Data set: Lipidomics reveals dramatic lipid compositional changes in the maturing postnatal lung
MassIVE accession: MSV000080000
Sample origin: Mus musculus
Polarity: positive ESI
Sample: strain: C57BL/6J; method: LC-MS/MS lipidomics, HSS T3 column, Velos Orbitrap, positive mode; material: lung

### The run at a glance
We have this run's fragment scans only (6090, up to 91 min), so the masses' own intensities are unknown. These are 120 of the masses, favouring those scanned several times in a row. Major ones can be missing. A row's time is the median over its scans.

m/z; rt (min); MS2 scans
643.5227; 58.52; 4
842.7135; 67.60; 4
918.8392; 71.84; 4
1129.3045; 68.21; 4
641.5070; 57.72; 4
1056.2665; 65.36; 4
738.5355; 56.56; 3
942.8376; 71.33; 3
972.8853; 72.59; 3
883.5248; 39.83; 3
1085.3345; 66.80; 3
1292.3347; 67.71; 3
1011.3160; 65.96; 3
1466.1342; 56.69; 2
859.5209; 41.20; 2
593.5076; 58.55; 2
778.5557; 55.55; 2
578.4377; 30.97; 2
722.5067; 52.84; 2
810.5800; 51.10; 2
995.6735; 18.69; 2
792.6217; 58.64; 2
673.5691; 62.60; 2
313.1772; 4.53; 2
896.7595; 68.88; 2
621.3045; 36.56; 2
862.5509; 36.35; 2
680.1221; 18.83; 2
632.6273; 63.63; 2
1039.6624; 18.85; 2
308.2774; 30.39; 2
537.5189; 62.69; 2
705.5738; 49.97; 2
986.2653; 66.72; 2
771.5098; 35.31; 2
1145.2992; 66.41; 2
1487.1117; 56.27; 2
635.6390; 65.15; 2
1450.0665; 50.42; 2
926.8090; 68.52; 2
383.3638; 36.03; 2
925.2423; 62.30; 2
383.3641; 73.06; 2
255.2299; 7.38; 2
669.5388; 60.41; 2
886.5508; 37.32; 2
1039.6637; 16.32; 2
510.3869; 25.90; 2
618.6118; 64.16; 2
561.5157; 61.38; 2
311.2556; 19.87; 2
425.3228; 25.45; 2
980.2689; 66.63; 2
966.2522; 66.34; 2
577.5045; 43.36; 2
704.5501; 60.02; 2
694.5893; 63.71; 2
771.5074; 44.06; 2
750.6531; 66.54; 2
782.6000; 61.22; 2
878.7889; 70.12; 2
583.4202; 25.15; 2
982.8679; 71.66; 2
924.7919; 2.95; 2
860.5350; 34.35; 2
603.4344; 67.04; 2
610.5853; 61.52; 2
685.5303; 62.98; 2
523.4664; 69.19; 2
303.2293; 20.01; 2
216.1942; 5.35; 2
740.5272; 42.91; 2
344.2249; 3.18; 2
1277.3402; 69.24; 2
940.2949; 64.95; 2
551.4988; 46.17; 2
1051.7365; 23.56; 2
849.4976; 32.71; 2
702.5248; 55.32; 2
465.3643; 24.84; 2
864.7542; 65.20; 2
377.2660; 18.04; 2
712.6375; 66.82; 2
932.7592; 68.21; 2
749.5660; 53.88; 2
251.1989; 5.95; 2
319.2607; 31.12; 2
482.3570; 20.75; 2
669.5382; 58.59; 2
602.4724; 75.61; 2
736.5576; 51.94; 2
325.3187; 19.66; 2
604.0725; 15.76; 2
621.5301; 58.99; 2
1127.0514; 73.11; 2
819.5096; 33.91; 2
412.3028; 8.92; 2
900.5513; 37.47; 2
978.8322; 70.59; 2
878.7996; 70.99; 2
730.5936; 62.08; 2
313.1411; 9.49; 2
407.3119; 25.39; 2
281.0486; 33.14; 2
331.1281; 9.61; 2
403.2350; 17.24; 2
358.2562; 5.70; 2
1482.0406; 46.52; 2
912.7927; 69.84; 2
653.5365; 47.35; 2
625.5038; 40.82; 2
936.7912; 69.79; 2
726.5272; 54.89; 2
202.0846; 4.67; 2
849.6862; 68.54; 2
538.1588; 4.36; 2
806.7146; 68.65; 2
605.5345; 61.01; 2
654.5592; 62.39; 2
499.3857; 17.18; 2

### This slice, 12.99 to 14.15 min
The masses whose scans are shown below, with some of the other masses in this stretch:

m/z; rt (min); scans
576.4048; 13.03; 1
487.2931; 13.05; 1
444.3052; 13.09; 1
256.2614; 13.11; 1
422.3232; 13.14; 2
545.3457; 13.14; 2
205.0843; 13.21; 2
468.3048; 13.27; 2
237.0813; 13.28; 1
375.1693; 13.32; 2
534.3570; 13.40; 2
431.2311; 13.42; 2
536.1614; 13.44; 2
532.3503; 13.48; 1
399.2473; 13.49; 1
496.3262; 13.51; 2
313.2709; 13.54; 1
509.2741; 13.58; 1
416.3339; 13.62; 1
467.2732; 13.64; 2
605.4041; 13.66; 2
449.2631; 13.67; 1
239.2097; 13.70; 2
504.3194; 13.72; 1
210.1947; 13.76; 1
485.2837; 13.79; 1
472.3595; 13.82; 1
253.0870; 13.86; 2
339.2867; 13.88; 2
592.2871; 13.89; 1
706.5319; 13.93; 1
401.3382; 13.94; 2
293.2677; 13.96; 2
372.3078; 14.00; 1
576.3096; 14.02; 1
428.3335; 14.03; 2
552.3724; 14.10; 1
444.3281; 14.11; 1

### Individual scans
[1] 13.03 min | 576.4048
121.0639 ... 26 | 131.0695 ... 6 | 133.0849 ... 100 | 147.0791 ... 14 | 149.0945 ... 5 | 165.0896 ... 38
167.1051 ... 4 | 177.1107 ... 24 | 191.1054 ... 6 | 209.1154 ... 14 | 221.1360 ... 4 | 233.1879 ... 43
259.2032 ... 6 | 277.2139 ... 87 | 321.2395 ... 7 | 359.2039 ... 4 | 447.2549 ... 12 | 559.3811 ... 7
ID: Tentatively Anapoe-X-114, CC(C)(C)CC(C)(C)c1ccc(OCCOCCOCCOCCOCCOCCOCCOCCO)cc1 (C30H54O9, [M+NH4]+).
Ranked candidates for C30H54O9 [M+NH4]+:
- Anapoe-X-114, CC(C)(C)CC(C)(C)c1ccc(OCCOCCOCCOCCOCCOCCOCCOCCO)cc1 61%
- something else 39%
Fragment ions:
- 121.0639 = C8H9O+
- 131.0695 = C6H11O3+
- 133.0849 = C6H13O3+
- 147.0791 = C10H11O+
- 149.0945 = C10H13O+
- 165.0896 = C10H13O2+
- 177.1107 = C8H17O4+
- 191.1054 = C12H15O2+
- 209.1154 = C12H17O3+
- 221.1360 = C10H21O5+
- 233.1879 = C16H25O+
- 259.2032 = C18H27O+
- 277.2139 = C18H29O2+
- 359.2039 = C18H31O7+
- 447.2549 = C22H39O9+
- 559.3811 = C30H55O9+ (loss of NH3)

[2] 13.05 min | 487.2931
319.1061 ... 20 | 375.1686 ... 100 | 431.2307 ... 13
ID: Ion C29H44O4P+, likely [M+H]+ of C29H43O4P; structure open. Likely class: Organic phosphoric acids and derivatives.
Ranked candidates for C29H43O4P [M+H]+:
- CC(C)(C)c1cc2c(c(C(C)(C)C)c1)OP(=O)(O)Oc1c(cc(C(C)(C)C)cc1C(C)(C)C)C2 32%
- CC(C)(C)c1ccc2c(C(C)(C)C)c1Cc1c(C(C)(C)C)ccc(c1C(C)(C)C)OP(=O)(O)O2 4%
- COP1(=O)Oc2c(cc(C(C)(C)C)cc2C(C)(C)C)-c2cc(C(C)(C)C)cc(C(C)(C)C)c2O1 4%
- CC(C)(C)c1cc2c(c(C(C)(C)C)c1)Cc1c(cc(C(C)(C)C)cc1C(C)(C)C)OP(=O)(O)O2 4%
- something else 56%
Fragment ions:
- 319.1061 = C17H20O4P+
- 375.1686 = C21H28O4P+
- 431.2307 = C25H36O4P+ (loss of C4H8)

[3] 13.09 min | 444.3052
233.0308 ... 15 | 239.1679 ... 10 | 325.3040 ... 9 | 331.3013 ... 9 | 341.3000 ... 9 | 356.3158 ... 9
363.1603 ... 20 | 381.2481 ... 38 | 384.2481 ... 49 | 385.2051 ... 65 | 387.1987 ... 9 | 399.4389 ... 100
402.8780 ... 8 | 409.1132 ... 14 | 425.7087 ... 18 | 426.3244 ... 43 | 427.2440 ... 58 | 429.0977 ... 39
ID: Composition C25H43NNaO4+; not identified further. This ion alone may not settle the call. Much of the strong signal is not assigned to this ion.

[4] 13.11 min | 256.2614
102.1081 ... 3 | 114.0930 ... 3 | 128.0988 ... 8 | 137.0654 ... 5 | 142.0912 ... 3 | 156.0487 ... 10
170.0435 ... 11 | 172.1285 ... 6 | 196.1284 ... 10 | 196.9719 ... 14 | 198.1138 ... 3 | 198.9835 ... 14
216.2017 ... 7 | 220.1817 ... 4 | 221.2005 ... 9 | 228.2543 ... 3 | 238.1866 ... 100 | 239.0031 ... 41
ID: Ion formula probably C16H34NO+. Much of the strong signal is not assigned to this ion.

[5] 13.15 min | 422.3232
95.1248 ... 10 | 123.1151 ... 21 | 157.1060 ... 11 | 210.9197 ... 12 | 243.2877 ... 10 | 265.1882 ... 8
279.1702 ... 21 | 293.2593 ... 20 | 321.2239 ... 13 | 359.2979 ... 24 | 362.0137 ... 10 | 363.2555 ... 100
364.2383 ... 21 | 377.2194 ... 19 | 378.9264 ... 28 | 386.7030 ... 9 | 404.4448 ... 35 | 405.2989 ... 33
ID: Ion formula probably C25H44NO4+.

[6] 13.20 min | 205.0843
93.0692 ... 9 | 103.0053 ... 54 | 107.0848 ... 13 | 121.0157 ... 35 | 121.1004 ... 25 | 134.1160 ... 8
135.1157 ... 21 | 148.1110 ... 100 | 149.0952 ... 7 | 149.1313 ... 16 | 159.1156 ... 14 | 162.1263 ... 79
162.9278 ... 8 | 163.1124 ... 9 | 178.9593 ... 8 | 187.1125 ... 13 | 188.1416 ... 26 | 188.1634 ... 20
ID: Ion formula probably C12H13O3+. The call may need more than this one scan.

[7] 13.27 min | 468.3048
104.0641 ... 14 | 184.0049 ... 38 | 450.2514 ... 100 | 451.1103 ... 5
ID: Composition C22H47NO7P+; not identified further. This scan alone may not settle the call. Much of the strong signal is not assigned to this ion.

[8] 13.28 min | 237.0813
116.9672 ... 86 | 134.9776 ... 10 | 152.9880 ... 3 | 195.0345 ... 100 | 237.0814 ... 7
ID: Reads as inorganic or metal-containing ion.

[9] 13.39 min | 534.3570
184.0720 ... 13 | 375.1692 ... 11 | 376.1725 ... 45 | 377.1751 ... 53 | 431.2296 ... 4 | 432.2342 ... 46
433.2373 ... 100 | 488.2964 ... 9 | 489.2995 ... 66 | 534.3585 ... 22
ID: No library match. Candidate ion formulas, none certain: C31H52NO4S+ 0.17. Mass differences fit C2H7N to 489.2995.

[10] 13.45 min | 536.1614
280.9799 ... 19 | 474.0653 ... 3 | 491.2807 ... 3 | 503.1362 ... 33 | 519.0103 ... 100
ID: Reads as siloxane background ion. This scan alone may not settle the call.

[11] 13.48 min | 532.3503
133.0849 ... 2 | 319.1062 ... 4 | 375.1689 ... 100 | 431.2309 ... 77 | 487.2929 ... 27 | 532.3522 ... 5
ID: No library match. Candidate ion formulas, none certain: C31H51NO4P+ 0.81. Top candidate: [M+H]+ of C31H50NO4P. If C31H51NO4P+: assigned product ions: 487.2929 C29H44O4P+, 431.2309 C25H36O4P+, 375.1689 C21H28O4P+. Mass differences fit C2H7N to 487.2929.

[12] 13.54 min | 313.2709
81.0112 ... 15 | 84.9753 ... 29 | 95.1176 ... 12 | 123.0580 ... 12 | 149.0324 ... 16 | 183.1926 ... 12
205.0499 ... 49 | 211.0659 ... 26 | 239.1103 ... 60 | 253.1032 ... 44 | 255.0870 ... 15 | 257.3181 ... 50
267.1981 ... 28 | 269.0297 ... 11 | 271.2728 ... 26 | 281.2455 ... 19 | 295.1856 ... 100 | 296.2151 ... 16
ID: Composition C19H37O3+; not identified further. This scan alone may not settle the call. Much of the strong signal is not assigned to this ion.

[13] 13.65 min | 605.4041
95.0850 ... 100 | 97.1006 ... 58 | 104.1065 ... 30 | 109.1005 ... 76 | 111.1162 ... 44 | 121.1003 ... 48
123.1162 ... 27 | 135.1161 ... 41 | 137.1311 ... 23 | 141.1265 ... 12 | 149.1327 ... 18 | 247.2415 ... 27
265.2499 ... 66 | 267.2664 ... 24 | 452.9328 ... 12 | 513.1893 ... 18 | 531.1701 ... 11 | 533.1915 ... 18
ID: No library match. No formula scored well. Small ions: 141.1265 C9H17O+, 137.1311 C10H17+, 135.1161 C10H15+, 123.1162 C9H15+, 121.1003 C9H13+, 111.1162 C8H15+, 109.1005 C8H13+, 104.1065 C5H14NO+, 97.1006 C7H13+, 95.0850 C7H11+. Possible markers: 104.1065 (choline).

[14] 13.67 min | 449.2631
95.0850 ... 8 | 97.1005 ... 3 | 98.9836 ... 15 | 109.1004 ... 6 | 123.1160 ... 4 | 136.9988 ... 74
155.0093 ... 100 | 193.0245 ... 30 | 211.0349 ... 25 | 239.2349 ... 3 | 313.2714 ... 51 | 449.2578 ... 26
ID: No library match. Candidate ion formulas, none certain: C22H42O7P+ 0.26. Small ions: 109.1004 C8H13+, 95.0850 C7H11+.

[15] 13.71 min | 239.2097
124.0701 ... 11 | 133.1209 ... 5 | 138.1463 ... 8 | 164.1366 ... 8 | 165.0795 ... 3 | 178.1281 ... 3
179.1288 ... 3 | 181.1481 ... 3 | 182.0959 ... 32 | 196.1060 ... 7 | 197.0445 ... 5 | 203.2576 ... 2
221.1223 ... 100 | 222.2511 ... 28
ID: Composition C14H27N2O+; not identified further. This scan alone may not settle the call. Much of the strong signal is not assigned to this ion.

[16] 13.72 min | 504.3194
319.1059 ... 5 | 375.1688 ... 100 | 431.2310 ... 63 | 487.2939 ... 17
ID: Ion formula probably C29H47NO4P+.
Ranked candidates for C29H43O4P [M+NH4]+:
- CC(C)(C)c1cc2c(c(C(C)(C)C)c1)OP(=O)(O)Oc1c(cc(C(C)(C)C)cc1C(C)(C)C)C2 29%
- something else 71%
Fragment ions:
- 319.1059 = C17H20O4P+
- 375.1688 = C21H28O4P+
- 431.2310 = C25H36O4P+ (loss of C4H11N)
- 487.2939 = C29H44O4P+ (loss of NH3)

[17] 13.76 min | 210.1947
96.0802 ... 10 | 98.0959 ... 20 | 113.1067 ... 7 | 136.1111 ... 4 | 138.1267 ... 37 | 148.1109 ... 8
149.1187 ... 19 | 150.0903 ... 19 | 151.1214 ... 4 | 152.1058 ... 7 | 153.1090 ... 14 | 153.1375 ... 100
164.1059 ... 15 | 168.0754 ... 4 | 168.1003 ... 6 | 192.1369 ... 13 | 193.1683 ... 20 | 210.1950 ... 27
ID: Ion C12H24N3+, likely [M+H]+ of C12H23N3; structure open.
Fragment ions:
- 96.0802 = C6H10N+
- 98.0959 = C6H12N+
- 113.1067 = C6H13N2+ (loss of C6H11N)
- 138.1267 = C9H16N+ (loss of C3H8N2)
- 149.1187 = C10H15N+•
- 153.1375 = C9H17N2+ (loss of C3H7N)
- 193.1683 = C12H21N2+ (loss of NH3)
- 210.1950 = precursor

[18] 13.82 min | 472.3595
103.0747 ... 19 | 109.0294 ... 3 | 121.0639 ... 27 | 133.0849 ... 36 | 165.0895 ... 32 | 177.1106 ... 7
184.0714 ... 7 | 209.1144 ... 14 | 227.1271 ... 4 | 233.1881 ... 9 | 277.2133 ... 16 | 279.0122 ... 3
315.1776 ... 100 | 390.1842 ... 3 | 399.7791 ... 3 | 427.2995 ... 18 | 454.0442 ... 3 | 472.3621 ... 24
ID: Ion C26H50NO6+, likely [M+NH4]+ of C26H46O6; structure open.
Ranked candidates for C26H46O6 [M+NH4]+:
- CCOCCOCCOCCOCCOCCOc1ccc(C(C)(C)CC(C)(C)C)cc1 12%
- CCCCCCCC(C)(C)c1ccc(OCCOCCOCCOCCOCCO)cc1 (in silico) 3%
- something else 85%
Fragment ions:
- 103.0747 = C5H11O2+
- 121.0639 = C8H9O+
- 165.0895 = C10H13O2+
- 233.1881 = C16H25O+
- 315.1776 = C16H27O6+
- 472.3621 = precursor

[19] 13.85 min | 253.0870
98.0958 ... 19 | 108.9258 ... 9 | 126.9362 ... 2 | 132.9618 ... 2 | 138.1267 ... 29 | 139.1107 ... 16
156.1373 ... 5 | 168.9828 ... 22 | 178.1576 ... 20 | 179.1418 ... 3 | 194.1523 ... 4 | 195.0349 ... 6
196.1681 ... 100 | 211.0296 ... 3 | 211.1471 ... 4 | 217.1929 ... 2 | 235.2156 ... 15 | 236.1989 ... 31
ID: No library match. No formula scored well. Small ions: 139.1107 C9H15O+.

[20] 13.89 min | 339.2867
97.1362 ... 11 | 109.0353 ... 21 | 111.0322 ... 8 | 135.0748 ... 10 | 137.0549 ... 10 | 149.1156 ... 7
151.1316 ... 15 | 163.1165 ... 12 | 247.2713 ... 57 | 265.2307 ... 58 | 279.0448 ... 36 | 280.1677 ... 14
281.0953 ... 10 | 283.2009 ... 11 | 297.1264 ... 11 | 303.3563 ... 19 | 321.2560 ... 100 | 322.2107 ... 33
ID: Composition C21H39O3+; not identified further. This scan alone may not settle the call. Much of the strong signal is not assigned to this ion.

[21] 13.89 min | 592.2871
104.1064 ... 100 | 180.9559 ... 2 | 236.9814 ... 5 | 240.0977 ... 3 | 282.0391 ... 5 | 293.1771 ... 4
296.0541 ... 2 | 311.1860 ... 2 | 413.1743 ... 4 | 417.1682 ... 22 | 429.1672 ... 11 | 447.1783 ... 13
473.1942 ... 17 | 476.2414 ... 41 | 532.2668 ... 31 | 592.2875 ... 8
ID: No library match. No formula scored well. Mass differences fit C2H4O2 to 532.2668. Small ions: 104.1064 C5H14NO+. Possible markers: 104.1064 (choline).

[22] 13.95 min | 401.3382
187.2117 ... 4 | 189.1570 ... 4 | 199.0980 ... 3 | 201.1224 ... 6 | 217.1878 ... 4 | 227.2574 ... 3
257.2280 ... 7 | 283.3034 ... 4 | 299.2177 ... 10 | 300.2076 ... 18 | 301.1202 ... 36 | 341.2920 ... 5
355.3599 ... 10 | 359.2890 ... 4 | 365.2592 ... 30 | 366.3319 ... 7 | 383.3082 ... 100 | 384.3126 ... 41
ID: Composition C27H45O2+; not identified further. This scan alone may not settle the call. Much of the strong signal is not assigned to this ion.

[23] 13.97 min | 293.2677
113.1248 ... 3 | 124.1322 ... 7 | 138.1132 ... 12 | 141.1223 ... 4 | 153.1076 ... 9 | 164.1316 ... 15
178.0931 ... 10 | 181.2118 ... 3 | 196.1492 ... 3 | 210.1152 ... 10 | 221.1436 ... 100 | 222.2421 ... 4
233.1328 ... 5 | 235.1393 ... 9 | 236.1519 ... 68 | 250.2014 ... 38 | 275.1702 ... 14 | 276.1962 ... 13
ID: Composition C17H33N4+; not identified further. This scan alone may not settle the call. Much of the strong signal is not assigned to this ion.

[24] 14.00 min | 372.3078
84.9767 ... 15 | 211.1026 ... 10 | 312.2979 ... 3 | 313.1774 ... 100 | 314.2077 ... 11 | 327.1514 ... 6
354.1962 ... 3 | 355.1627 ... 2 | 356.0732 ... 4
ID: Ion formula probably C21H42NO4+. Much of the strong signal is not assigned to this ion.

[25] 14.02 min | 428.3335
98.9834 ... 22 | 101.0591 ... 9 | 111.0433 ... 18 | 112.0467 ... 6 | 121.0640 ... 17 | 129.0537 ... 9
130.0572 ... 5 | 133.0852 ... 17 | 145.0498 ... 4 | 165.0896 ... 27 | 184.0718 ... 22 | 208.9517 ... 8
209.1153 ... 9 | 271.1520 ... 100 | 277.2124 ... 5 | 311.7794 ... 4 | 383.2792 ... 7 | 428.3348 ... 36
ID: Ion C24H46NO5+, likely [M+NH4]+ of C24H42O5; structure open. This scan alone may not settle the call.
Fragment ions:
- 101.0591 = C5H9O2+
- 111.0433 = C6H7O2+
- 121.0640 = C8H9O+
- 129.0537 = C6H9O3+
- 165.0896 = C10H13O2+
- 209.1153 = C12H17O3+
- 271.1520 = C14H23O5+
- 428.3348 = precursor

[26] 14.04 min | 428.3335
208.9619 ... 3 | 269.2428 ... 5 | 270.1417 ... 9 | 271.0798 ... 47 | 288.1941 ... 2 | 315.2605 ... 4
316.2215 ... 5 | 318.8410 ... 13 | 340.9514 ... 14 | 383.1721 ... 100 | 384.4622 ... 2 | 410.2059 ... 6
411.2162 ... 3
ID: Composition C24H46NO5+; not identified further. This scan alone may not settle the call. Much of the strong signal is not assigned to this ion.

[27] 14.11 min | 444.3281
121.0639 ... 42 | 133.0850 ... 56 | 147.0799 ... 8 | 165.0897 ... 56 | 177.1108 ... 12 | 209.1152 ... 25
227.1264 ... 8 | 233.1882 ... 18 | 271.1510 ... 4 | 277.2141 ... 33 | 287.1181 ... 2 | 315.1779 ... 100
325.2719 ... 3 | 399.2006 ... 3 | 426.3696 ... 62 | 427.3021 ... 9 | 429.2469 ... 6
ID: Tentatively CC(C)(C)CC(C)(C)c1ccc(OCCOCCOCCOCCOCCO)cc1 (C24H42O6, [M+NH4]+).
Ranked candidates for C24H42O6 [M+NH4]+:
- CC(C)(C)CC(C)(C)c1ccc(OCCOCCOCCOCCOCCO)cc1 70%
- CCCCCC(C)(C)c1ccc(OCCOCCOCCOCCOCCO)cc1 4%
- something else 26%
Fragment ions:
- 121.0639 = C8H9O+
- 147.0799 = C10H11O+
- 165.0897 = C10H13O2+
- 209.1152 = C12H17O3+
- 227.1264 = C12H19O4+
- 233.1882 = C16H25O+
- 315.1779 = C16H27O6+
- 427.3021 = C24H43O6+ (loss of NH3)

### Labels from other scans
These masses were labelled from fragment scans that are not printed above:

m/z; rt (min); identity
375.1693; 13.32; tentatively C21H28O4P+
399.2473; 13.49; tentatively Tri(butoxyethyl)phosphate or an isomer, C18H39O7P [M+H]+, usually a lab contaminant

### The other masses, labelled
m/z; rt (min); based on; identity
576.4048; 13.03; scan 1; tentatively Anapoe-X-114, C30H54O9 [M+NH4]+, usually a lab contaminant
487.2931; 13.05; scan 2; probably C29H43O4P [M+H]+
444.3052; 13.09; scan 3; probably C25H43NNaO4+ (the spectrum may be mixed)
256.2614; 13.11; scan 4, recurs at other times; tentatively C16H34NO+ (the spectrum may be mixed) (perhaps background, or a peak's tail)
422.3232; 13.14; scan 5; tentatively C25H44NO4+
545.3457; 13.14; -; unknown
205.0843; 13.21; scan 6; tentatively C12H13O3+
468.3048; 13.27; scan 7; probably C22H47NO7P+ (the spectrum may be mixed)
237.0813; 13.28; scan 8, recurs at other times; probably an inorganic or metal-containing ion (perhaps background, or a peak's tail)
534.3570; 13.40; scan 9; unknown
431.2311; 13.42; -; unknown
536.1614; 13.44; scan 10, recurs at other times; probably a siloxane background ion (perhaps background, or a peak's tail)
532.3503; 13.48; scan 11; unknown
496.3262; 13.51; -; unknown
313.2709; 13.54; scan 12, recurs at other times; probably C19H37O3+ (the spectrum may be mixed) (perhaps background, or a peak's tail)
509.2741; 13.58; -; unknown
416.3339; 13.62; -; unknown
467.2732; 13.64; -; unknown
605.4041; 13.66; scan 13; unknown
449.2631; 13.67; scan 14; unknown
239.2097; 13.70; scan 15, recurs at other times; probably C14H27N2O+ (the spectrum may be mixed) (perhaps background, or a peak's tail)
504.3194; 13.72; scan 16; tentatively C29H47NO4P+
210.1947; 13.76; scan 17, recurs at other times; probably C12H23N3 [M+H]+ (perhaps background, or a peak's tail)
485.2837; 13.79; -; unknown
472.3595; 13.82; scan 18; probably C26H46O6 [M+NH4]+
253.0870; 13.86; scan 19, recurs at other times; unknown (perhaps background, or a peak's tail)
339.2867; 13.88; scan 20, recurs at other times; probably C21H39O3+ (the spectrum may be mixed) (perhaps background, or a peak's tail)
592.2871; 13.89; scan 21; unknown
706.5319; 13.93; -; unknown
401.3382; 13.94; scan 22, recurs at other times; probably C27H45O2+ (the spectrum may be mixed) (perhaps background, or a peak's tail)
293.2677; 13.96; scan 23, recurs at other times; probably C17H33N4+ (the spectrum may be mixed) (perhaps background, or a peak's tail)
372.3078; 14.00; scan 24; tentatively C21H42NO4+ (the spectrum may be mixed)
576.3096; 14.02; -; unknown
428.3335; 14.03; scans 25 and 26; probably C24H42O5 [M+NH4]+
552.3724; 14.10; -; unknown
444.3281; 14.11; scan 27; tentatively CC(C)(C)CC(C)(C)c1ccc(OCCOCCOCCOCCOCCO)cc1, C24H42O6 [M+NH4]+, usually a lab contaminant